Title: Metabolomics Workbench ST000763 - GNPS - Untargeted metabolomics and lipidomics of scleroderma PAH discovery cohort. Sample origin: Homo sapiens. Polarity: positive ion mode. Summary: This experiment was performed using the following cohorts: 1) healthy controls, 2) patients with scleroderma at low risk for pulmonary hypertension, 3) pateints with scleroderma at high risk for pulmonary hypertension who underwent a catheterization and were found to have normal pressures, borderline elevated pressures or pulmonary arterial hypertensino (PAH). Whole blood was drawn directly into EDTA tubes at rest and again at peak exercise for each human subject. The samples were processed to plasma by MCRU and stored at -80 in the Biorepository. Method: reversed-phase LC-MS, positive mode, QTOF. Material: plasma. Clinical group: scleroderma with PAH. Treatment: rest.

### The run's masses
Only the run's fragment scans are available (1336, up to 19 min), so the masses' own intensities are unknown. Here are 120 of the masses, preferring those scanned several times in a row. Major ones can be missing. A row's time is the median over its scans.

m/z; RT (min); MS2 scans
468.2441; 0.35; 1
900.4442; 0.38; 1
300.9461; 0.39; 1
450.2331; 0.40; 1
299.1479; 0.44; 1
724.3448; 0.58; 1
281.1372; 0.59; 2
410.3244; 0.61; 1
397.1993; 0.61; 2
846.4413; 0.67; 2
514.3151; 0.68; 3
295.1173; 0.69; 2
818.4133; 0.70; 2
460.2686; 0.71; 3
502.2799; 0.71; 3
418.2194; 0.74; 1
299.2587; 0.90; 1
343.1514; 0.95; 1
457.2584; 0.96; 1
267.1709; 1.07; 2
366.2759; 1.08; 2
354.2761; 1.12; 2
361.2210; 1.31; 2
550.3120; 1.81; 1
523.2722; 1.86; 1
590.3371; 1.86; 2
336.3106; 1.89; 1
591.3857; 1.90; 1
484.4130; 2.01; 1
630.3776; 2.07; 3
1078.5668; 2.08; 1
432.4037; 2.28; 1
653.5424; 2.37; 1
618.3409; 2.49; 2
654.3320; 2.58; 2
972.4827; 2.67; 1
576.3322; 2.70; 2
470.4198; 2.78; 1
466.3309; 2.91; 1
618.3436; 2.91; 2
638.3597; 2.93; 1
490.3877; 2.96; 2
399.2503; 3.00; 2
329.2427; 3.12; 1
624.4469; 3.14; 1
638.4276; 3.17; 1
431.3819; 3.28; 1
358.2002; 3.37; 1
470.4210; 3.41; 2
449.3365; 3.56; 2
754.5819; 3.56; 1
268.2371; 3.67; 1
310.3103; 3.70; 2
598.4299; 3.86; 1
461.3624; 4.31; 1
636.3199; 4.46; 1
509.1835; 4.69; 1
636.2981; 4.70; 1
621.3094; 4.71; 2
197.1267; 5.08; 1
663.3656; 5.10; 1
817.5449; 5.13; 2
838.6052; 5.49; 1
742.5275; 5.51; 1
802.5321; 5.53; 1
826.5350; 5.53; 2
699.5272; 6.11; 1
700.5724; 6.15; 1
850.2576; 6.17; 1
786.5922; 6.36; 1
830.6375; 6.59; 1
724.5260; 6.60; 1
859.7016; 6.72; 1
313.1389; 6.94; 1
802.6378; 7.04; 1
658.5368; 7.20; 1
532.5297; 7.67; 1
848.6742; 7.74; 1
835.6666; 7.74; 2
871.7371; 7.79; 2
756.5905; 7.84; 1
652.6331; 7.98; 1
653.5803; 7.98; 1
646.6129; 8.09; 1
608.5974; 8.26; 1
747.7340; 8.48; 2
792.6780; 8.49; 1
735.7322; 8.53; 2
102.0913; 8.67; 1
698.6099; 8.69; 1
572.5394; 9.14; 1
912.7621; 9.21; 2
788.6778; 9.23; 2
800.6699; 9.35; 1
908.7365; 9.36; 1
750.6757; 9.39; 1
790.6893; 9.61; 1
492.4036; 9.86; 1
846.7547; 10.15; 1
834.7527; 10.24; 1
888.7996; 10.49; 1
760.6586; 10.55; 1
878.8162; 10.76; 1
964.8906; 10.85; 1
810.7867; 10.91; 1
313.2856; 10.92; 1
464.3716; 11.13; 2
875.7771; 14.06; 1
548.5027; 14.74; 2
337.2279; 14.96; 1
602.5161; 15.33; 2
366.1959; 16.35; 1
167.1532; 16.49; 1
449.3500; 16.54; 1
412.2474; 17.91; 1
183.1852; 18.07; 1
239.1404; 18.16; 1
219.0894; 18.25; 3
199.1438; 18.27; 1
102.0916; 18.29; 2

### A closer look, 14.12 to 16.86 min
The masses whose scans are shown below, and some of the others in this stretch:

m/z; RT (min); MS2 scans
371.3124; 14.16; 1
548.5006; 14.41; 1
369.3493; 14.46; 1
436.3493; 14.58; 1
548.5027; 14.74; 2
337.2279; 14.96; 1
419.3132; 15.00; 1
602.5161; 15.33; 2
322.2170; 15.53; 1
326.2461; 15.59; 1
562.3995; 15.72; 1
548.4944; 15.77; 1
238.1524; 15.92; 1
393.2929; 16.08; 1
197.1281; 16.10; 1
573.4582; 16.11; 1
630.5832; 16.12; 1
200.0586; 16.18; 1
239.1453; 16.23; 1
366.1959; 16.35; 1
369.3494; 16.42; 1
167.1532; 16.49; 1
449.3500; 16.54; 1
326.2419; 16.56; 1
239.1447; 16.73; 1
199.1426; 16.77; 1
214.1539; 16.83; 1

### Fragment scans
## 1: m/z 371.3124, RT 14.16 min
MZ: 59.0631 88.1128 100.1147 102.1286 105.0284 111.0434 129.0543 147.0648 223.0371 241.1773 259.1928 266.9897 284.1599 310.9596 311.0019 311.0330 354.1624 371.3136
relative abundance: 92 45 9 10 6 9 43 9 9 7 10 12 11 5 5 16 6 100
Ion formula probably C22H43O4+. This scan alone may not settle the call.

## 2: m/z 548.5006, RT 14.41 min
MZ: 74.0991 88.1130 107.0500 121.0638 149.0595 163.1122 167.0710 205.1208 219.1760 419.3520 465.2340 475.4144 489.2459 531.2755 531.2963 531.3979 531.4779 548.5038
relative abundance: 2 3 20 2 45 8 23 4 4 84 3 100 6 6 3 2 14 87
Likely Irganox 1076, CCCCCCCCCCCCCCCCCCOC(=O)CCc1cc(C(C)(C)C)c(O)c(C(C)(C)C)c1 or a close isomer (C35H62O3, [M+NH4]+). Likely class: Fatty Acyls.
Structure candidates for C35H62O3 [M+NH4]+, most likely first: 0.45 Irganox 1076, CCCCCCCCCCCCCCCCCCOC(=O)CCc1cc(C(C)(C)C)c(O)c(C(C)(C)C)c1 | 0.03 octadecyl 3-(2,3-ditert-butyl-4-hydroxyphenyl)propanoate, CCCCCCCCCCCCCCCCCCOC(=O)CCc1ccc(O)c(C(C)(C)C)c1C(C)(C)C | 0.52 other
Peaks: 548.5038 C35H66NO3+ precursor | 531.4779 C35H63O3+ (NH3 lost) | 475.4144 C31H55O3+ (C4H11N lost) | 419.3520 C27H47O3+ | 167.0710 C9H11O3+ | 163.1122 C11H15O+ | 149.0595 C9H9O2+ | 107.0500 C7H7O+

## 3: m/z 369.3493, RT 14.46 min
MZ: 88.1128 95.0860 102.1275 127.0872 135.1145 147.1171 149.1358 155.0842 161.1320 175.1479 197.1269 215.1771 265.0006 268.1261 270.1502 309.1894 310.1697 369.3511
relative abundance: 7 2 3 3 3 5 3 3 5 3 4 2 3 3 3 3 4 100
Low-mass fragments fit 147.1171 C11H15+, 102.1275 C6H16N+, 95.0860 C7H11+, 88.1128 C5H14N+. Candidate ion formulas, none certain: C22H45N2O2+ 0.11. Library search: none.

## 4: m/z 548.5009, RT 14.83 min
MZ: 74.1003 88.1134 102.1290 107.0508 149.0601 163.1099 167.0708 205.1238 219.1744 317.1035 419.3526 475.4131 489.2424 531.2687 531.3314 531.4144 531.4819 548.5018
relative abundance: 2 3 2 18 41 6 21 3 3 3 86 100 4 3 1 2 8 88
Likely Irganox 1076, CCCCCCCCCCCCCCCCCCOC(=O)CCc1cc(C(C)(C)C)c(O)c(C(C)(C)C)c1 or a close isomer (C35H62O3, [M+NH4]+). Likely class: Fatty Acyls.
Structure candidates for C35H62O3 [M+NH4]+, most likely first: 0.45 Irganox 1076, CCCCCCCCCCCCCCCCCCOC(=O)CCc1cc(C(C)(C)C)c(O)c(C(C)(C)C)c1 | 0.03 octadecyl 3-(2,3-ditert-butyl-4-hydroxyphenyl)propanoate, CCCCCCCCCCCCCCCCCCOC(=O)CCc1ccc(O)c(C(C)(C)C)c1C(C)(C)C | 0.52 other
Peaks: 548.5018 C35H66NO3+ precursor | 531.4819 C35H63O3+ (NH3 lost) | 475.4131 C31H55O3+ (C4H11N lost) | 419.3526 C27H47O3+ | 167.0708 C9H11O3+ | 149.0601 C9H9O2+

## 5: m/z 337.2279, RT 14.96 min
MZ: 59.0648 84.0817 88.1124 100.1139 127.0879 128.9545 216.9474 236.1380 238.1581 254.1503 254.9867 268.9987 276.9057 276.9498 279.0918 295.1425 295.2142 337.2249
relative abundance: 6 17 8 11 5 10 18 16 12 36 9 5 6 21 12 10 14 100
Low-mass fragments fit 127.0879 C6H11N2O+, 88.1124 C5H14N+, 84.0817 C5H10N+. No confident formula. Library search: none.

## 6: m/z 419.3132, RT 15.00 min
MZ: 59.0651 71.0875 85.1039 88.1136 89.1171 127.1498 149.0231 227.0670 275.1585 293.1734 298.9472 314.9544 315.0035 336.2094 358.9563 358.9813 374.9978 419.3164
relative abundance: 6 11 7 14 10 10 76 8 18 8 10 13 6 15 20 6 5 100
Ion formula probably C26H43O4+.

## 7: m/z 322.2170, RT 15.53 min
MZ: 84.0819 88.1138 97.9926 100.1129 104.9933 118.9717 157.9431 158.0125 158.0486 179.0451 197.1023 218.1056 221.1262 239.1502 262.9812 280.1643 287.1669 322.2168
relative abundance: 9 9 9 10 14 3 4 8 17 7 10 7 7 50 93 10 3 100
Low-mass fragments fit 100.1129 C6H14N+, 84.0819 C5H10N+. No confident formula. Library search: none.

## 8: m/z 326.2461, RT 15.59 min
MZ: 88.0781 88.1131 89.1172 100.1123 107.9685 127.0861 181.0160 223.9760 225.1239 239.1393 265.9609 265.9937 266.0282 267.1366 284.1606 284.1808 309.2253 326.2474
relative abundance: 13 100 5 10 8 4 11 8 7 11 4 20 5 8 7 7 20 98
Low-mass fragments fit 100.1123 C6H14N+, 88.1131 C5H14N+. No confident formula. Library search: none.

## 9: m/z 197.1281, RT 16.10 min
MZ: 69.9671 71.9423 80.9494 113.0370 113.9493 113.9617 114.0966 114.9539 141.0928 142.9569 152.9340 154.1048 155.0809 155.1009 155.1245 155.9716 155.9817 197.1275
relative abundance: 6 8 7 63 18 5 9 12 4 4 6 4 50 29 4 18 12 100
Ion formula probably C10H17N2O2+. This scan alone may not settle the call.

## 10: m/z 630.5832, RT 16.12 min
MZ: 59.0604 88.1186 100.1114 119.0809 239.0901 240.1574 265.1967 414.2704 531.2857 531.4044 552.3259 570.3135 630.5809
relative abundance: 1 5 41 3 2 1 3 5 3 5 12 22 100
Low-mass fragments fit 119.0809 C4H11N2O2+, 100.1114 C6H14N+. No confident formula. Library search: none.

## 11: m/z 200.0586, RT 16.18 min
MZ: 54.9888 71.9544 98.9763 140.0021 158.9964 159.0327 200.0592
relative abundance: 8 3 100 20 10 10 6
Likely calcium adduct ion: CaC7H14NO3+.

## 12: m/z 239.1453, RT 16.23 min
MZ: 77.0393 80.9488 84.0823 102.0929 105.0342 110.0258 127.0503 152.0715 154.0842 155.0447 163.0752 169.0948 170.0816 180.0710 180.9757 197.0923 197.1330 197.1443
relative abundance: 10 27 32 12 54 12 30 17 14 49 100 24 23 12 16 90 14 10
Low-mass fragments fit 77.0393 C6H5+. No confident formula. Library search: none.

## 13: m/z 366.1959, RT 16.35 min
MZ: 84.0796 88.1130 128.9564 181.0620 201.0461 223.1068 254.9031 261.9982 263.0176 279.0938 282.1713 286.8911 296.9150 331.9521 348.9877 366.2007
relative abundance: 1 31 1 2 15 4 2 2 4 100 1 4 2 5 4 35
Low-mass fragments fit 88.1130 C5H14N+. Candidate ion formulas, none certain: C25H24N3+ 0.41. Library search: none.

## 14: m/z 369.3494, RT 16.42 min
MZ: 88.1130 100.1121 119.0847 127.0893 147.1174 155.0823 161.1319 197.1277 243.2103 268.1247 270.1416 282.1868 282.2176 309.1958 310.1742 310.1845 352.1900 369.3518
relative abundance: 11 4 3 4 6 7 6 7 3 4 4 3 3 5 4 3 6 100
Low-mass fragments fit 147.1174 C11H15+, 100.1121 C6H14N+, 88.1130 C5H14N+. Candidate ion formulas, none certain: C22H45N2O2+ 0.11. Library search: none.

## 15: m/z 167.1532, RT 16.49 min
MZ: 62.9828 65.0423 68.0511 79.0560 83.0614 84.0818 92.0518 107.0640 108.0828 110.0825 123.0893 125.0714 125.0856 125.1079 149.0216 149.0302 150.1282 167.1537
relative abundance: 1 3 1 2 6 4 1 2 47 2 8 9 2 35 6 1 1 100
Low-mass fragments fit 125.1079 C7H13N2+. No confident formula. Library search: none.

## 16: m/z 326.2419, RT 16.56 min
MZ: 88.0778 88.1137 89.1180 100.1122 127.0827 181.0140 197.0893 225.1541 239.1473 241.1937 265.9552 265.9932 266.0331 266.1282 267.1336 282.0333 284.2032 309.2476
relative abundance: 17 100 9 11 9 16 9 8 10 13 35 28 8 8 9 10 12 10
Low-mass fragments fit 100.1122 C6H14N+. No confident formula. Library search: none.

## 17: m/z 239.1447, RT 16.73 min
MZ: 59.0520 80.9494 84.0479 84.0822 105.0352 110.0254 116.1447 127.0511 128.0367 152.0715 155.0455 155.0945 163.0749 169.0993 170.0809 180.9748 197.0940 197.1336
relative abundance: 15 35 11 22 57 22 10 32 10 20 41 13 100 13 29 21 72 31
Neutral losses: C2H2O to 197.1336. Low-mass fragments fit 116.1447 C7H18N+. No confident formula. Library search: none.

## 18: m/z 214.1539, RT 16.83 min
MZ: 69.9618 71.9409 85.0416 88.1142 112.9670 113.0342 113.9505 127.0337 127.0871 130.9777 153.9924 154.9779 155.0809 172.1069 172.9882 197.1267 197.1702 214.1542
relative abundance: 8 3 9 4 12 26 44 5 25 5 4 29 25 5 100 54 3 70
Ion formula probably C10H20N3O2+. This scan alone may not settle the call.

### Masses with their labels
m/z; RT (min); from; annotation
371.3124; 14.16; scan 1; tentatively C22H43O4+
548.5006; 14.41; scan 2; likely Irganox 1076 or an isomer, C35H62O3 [M+NH4]+, usually a lab contaminant
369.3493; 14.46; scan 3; unassigned
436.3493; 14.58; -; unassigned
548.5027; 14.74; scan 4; likely Irganox 1076 or an isomer, C35H62O3 [M+NH4]+, usually a lab contaminant
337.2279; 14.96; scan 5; unassigned
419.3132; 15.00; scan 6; tentatively C26H43O4+
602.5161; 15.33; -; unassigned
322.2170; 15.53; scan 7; unassigned
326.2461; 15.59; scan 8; unassigned
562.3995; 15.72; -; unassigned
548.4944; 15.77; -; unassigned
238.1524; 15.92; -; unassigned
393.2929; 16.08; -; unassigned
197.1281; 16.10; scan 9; tentatively C10H17N2O2+
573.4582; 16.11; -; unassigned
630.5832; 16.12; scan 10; unassigned
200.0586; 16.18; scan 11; probably a calcium adduct ion
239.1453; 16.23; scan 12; unassigned
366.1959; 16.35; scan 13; unassigned
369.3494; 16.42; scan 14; unassigned
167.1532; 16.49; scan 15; unassigned
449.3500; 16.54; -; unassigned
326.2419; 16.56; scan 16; unassigned
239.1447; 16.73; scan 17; unassigned
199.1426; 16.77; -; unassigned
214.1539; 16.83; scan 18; tentatively C10H20N3O2+